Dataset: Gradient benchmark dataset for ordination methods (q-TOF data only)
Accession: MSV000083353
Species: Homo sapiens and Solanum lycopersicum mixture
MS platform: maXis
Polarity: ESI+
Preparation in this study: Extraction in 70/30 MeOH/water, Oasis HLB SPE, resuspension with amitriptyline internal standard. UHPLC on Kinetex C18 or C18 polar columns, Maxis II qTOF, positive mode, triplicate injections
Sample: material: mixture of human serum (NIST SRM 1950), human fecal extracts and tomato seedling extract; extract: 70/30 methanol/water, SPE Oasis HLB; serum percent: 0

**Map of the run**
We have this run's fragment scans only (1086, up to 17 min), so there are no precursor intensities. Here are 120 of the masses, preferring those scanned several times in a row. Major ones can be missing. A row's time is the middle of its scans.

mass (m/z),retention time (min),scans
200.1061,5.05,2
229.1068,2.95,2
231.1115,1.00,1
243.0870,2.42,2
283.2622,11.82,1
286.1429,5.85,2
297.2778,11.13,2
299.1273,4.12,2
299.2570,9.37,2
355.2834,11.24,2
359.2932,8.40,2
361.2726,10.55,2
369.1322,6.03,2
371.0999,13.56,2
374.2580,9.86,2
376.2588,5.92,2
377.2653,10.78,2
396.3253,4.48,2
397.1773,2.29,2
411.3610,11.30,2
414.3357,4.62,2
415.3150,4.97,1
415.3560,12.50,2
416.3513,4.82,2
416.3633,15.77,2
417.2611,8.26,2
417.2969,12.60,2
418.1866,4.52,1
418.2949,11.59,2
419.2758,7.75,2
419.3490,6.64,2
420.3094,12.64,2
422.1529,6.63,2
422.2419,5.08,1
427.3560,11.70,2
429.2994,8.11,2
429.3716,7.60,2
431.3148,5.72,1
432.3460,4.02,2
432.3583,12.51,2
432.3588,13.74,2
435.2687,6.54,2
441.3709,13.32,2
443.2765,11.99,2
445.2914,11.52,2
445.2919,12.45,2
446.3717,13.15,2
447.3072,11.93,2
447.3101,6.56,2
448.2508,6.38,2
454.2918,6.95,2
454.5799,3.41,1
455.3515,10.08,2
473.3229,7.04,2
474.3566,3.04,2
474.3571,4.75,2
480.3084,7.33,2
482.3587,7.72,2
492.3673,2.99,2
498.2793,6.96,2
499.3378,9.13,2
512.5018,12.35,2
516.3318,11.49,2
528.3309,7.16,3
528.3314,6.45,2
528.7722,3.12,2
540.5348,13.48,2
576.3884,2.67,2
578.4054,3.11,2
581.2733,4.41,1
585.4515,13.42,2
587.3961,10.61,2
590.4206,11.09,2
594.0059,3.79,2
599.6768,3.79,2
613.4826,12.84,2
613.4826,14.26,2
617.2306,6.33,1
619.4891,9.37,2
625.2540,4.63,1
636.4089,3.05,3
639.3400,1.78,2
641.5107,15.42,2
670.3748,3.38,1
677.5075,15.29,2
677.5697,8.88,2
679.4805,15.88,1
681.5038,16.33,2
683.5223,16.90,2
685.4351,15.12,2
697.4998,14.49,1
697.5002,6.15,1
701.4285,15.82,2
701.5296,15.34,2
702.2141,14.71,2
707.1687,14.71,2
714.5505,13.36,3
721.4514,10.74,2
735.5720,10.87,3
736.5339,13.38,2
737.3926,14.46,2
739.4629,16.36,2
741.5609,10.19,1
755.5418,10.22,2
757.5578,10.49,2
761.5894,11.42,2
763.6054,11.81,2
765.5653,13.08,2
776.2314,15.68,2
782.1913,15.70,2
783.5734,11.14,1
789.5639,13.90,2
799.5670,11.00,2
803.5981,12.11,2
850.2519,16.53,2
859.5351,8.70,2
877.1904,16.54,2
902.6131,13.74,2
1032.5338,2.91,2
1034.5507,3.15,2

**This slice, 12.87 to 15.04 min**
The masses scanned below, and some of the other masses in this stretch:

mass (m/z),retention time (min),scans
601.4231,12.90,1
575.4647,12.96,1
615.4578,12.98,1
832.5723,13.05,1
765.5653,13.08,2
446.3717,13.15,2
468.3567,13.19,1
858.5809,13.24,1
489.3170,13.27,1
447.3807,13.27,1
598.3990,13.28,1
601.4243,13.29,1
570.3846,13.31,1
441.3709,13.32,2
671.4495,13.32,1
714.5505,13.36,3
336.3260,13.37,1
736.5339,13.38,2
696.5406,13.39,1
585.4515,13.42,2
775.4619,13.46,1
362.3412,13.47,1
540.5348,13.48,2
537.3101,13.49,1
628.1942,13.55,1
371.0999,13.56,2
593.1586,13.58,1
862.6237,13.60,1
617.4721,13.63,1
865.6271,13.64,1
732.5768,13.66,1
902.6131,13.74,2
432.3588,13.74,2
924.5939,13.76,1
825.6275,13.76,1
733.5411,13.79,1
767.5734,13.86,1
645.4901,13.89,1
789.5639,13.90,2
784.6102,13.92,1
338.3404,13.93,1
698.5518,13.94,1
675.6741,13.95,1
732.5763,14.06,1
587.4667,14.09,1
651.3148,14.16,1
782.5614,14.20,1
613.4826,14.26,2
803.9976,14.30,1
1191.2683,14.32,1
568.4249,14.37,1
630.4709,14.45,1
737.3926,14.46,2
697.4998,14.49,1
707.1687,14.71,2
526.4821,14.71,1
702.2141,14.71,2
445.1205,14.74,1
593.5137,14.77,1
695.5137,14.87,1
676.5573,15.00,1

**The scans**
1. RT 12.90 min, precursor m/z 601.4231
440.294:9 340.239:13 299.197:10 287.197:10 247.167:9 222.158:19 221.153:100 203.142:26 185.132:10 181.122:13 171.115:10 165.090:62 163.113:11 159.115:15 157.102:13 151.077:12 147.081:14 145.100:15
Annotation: Ion formula probably C40H57O4+. Confidence 0.79.
Assigned peaks:
147.081: C10H11O+
165.090: C10H13O2+
181.122: C11H17O2+
185.132: C14H17+
203.142: C14H19O+
221.153: C14H21O2+
340.239: C23H32O2+•

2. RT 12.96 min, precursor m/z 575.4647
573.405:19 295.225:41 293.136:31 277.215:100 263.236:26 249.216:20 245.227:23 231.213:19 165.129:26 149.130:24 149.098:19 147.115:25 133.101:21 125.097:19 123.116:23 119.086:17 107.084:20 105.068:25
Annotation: Ion formula probably C36H63O5+. A better scan would help confirm this.

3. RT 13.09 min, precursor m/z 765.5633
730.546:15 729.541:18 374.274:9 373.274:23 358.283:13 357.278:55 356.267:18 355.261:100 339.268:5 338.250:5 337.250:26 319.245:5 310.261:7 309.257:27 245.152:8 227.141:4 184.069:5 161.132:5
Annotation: Ion formula probably C48H77O7+. Confidence 0.51.
Assigned peaks:
161.132: C12H17+
309.257: C23H33+
339.268: C24H35O+
355.261: C24H35O2+
357.278: C24H37O2+
373.274: C24H37O3+
729.541: C48H73O5+ loss of 2 H2O
Structure candidates for C48H76O7 [M+H]+, most likely first:
0.16 CC(CCC(=O)OC1CCC2(C)C(CCC3C2CC(O)C2(C)C(C(C)CCC(=O)O)CCC32)C1)C1CCC2C3CCC4CC(O)CCC4(C)C3CC(=O)C12C
0.84 something else

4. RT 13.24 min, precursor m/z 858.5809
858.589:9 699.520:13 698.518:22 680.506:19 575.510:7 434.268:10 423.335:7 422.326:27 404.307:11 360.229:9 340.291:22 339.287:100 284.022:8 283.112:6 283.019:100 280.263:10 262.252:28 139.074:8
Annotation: Ion formula probably C46H85NO11P+. A better scan would help confirm this. Confidence 0.69.
Assigned peaks:
262.252: C18H32N+
280.263: C18H34NO+
283.112: C21H15O+
339.287: C21H39O3+
360.229: C18H35NO4P+
422.326: C25H44NO4+
434.268: C28H36NO3+
680.506: C39H70NO8+
699.520: C43H71O7+
858.589: C46H85NO11P+ (precursor)

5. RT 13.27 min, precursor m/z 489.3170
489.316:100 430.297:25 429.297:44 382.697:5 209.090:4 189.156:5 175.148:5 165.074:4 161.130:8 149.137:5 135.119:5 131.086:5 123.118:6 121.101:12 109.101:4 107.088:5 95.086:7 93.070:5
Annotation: Ion formula probably C27H46NaO6+. A better scan would help confirm this. Confidence 0.75.
Assigned peaks:
93.070: C7H9+
95.086: C7H11+
109.101: C8H13+
121.101: C9H13+
131.086: C10H11+
175.148: C13H19+
429.297: C25H42NaO4+ loss of C2H4O2
489.316: C27H46NaO6+ (precursor)

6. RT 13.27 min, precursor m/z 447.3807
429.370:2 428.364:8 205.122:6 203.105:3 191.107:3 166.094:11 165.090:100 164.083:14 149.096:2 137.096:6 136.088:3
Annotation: Level 4: C29H50O3 | [M+H]+.
Assigned peaks:
137.096: C9H13O+
164.083: C10H12O2+•
165.090: C10H13O2+
205.122: C13H17O2+

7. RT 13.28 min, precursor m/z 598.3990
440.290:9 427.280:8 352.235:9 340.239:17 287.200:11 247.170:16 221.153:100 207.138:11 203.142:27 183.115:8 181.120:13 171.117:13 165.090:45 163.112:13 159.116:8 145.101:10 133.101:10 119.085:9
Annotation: Low-mass fragments fit 171.117 C13H15+, 163.112 C11H15O+, 145.101 C11H13+, 133.101 C10H13+, 119.085 C9H11+.

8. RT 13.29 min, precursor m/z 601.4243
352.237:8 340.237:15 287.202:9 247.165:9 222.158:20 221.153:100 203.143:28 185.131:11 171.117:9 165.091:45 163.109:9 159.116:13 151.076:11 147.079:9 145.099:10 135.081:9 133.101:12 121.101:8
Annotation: Ion formula probably C40H57O4+. Confidence 0.79.
Assigned peaks:
121.101: C9H13+
133.101: C10H13+
147.079: C10H11O+
151.076: C9H11O2+
159.116: C12H15+
165.091: C10H13O2+
171.117: C13H15+
185.131: C14H17+
203.143: C14H19O+
221.153: C14H21O2+

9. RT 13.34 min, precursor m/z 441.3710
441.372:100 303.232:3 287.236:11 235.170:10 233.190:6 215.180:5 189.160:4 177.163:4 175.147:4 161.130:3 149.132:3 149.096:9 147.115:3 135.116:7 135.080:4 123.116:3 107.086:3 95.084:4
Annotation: Composition C30H49O2+; not identified further. A better scan would help confirm this.

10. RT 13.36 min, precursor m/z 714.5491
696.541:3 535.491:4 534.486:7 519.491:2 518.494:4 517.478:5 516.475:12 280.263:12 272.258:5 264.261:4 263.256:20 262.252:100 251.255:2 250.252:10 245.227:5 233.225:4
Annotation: Likely formula C40H75NO9 ([M+H]+, ion C40H76NO9+). Confidence 0.99. Class: Sphingolipids.
Assigned peaks:
245.227: C18H29+
250.252: C17H32N+
262.252: C18H32N+
272.258: C16H34NO2+
280.263: C18H34NO+
516.475: C34H62NO2+
518.494: C34H64NO2+
534.486: C34H64NO3+

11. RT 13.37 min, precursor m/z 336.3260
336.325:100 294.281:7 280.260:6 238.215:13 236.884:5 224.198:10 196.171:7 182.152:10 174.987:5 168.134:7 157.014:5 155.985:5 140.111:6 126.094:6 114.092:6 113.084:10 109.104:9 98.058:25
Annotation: Ion formula probably C22H42NO+. A better scan would help confirm this.

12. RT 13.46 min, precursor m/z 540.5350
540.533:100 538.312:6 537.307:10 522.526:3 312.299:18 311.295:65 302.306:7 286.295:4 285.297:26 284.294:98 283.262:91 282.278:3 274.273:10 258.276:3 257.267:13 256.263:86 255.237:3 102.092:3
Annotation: Composition C34H70NO3+; not identified further. A better scan would help confirm this. Confidence 0.95.
Assigned peaks:
256.263: C16H34NO+
274.273: C16H36NO2+
283.262: C18H35O2+
284.294: C18H38NO+
540.533: C34H70NO3+ (precursor)

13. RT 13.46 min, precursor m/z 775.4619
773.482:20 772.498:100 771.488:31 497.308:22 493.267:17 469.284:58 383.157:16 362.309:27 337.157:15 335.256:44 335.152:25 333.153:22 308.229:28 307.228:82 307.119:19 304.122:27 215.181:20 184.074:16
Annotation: Unassigned.

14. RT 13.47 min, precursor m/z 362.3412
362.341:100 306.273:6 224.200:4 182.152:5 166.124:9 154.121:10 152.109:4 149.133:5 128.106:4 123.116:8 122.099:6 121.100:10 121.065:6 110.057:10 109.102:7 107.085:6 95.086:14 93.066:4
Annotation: Ion formula probably C24H44NO+.

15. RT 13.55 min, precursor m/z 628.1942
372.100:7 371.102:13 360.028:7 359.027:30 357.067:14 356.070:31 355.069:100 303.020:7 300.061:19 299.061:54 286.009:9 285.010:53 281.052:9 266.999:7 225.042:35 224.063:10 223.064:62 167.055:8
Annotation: Reads as siloxane background ion. Confidence 0.95.

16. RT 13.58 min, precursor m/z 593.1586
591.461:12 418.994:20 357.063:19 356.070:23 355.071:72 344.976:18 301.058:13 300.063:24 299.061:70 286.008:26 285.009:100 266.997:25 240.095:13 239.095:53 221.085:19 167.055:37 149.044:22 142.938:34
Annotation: Reads as siloxane background ion. Confidence 0.95.

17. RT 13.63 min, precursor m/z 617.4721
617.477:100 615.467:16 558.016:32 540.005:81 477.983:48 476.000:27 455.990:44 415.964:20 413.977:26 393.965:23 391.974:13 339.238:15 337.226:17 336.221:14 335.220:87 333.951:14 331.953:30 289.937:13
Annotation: Ion formula probably C36H66NaO6+. A better scan would help confirm this. Much of the strong signal is not assigned to this ion.

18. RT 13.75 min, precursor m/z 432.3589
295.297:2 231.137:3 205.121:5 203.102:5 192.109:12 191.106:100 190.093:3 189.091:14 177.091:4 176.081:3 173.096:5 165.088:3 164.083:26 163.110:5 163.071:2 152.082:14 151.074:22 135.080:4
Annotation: Tentative formulas, best first: C24H51NO3P+, score 0.14.

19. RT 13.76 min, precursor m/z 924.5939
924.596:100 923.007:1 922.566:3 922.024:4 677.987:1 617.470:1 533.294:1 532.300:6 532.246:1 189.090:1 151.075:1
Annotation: Ion formula probably C50H87NO12P+. A better scan would help confirm this.

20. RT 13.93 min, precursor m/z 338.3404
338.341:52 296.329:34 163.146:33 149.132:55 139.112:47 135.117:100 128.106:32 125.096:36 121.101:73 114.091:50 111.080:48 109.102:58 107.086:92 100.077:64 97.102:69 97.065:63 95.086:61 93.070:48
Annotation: Likely formula C22H43NO ([M+H]+, ion C22H44NO+). Confidence 0.98. Class: Fatty Acyls.
Assigned peaks:
93.070: C7H9+
97.065: C6H9O+
97.102: C7H13+
107.086: C8H11+
111.080: C7H11O+
114.091: C6H12NO+
121.101: C9H13+
125.096: C8H13O+
128.106: C7H14NO+
135.117: C10H15+
139.112: C9H15O+
149.132: C11H17+
296.329: C20H42N+ loss of C2H2O
338.341: C22H44NO+ (precursor)

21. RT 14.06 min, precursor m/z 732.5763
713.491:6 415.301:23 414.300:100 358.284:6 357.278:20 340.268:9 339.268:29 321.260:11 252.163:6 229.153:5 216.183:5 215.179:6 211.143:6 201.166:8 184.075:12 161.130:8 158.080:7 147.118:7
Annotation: Likely formula C44H77NO7 ([M+H]+, ion C44H78NO7+). A better scan would help confirm this. Confidence 0.81.
Assigned peaks:
184.075: C12H10NO+
215.179: C16H23+
339.268: C24H35O+
357.278: C24H37O2+
414.300: C26H40NO3+
Structure candidates for C44H77NO7 [M+H]+, most likely first:
0.13 CCCCCCC(O)CCCCCCCCCCC(=O)OC1CCC2(C)C(CCC3C2CC(O)C2(C)C(C(C)CCC(=O)NCC(=O)O)CCC32)C1 (in silico)
0.87 something else

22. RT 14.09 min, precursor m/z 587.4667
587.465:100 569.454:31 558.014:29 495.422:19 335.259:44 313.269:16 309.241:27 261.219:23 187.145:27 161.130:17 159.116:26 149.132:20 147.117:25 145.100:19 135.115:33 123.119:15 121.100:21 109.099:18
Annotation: Ion formula probably C37H63O5+. A better scan would help confirm this.

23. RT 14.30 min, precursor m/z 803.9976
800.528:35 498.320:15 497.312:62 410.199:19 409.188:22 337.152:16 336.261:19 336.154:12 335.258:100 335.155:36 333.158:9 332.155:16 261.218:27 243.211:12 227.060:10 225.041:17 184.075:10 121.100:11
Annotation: Low-mass fragments fit 121.100 C9H13+.

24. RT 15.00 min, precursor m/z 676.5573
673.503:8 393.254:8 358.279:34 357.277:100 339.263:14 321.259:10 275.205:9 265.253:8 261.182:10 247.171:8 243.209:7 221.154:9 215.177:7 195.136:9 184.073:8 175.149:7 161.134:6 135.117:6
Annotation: Likely formula C42H74O6 ([M+H]+, ion C42H75O6+). What was isolated is the M+1 isotope of that ion. Confidence 0.78.

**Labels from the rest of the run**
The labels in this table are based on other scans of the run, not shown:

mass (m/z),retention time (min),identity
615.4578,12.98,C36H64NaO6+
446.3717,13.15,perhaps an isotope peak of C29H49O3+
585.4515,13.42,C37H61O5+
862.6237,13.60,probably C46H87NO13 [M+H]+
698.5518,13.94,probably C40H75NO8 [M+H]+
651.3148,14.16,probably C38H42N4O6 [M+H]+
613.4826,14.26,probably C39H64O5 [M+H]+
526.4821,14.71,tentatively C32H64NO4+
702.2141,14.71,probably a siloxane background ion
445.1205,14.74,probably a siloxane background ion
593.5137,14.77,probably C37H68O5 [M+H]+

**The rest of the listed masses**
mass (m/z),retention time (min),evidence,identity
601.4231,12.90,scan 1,tentatively C40H57O4+
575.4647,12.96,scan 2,tentatively C36H63O5+
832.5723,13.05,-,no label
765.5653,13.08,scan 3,tentatively C48H77O7+
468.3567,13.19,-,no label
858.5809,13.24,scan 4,tentatively C46H85NO11P+
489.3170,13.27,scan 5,tentatively C27H46NaO6+
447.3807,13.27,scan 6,probably C29H50O3 [M+H]+
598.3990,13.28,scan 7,no label
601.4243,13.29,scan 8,tentatively C40H57O4+
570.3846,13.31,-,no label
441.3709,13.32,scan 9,probably C30H49O2+
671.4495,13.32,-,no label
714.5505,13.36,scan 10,probably C40H75NO9 [M+H]+
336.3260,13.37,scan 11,tentatively C22H42NO+
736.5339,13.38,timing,probably [M+Na]+ of the molecule that gives 714.5505 (C40H75NO9)
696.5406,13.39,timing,probably [M+H-H2O]+ of the molecule that gives 714.5505 (C40H75NO9)
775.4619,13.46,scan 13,no label
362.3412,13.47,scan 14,tentatively C24H44NO+
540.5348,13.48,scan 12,probably C34H70NO3+
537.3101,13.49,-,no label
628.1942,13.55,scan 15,probably a siloxane background ion
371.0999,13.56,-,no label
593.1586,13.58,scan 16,probably a siloxane background ion
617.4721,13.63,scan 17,tentatively C36H66NaO6+ (the spectrum may be mixed)
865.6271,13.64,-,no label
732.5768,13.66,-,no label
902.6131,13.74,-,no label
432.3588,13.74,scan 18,no label
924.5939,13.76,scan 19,tentatively C50H87NO12P+
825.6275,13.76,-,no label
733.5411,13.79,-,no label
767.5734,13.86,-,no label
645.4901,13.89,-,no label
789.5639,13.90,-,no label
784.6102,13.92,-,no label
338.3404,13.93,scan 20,probably C22H43NO [M+H]+
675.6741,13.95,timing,probably [2M+H]+ of the molecule that gives 338.3404 (C22H43NO)
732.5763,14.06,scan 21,probably C44H77NO7 [M+H]+
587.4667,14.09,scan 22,tentatively C37H63O5+
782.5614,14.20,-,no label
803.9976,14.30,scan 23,no label
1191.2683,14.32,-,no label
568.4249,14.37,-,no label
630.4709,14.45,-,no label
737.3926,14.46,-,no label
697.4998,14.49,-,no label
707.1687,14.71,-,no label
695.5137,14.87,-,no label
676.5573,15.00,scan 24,perhaps an isotope peak of C42H75O6+

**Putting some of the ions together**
- At 13.36 min, 3 masses probably come from one molecule, C40H75NO9: 714.5505 [M+H]+, 736.5339 [M+Na]+ and 696.5406 [M+H-H2O]+.
- At 13.93 min, 2 masses probably come from one molecule, C22H43NO: 338.3404 [M+H]+ and 675.6741 [2M+H]+.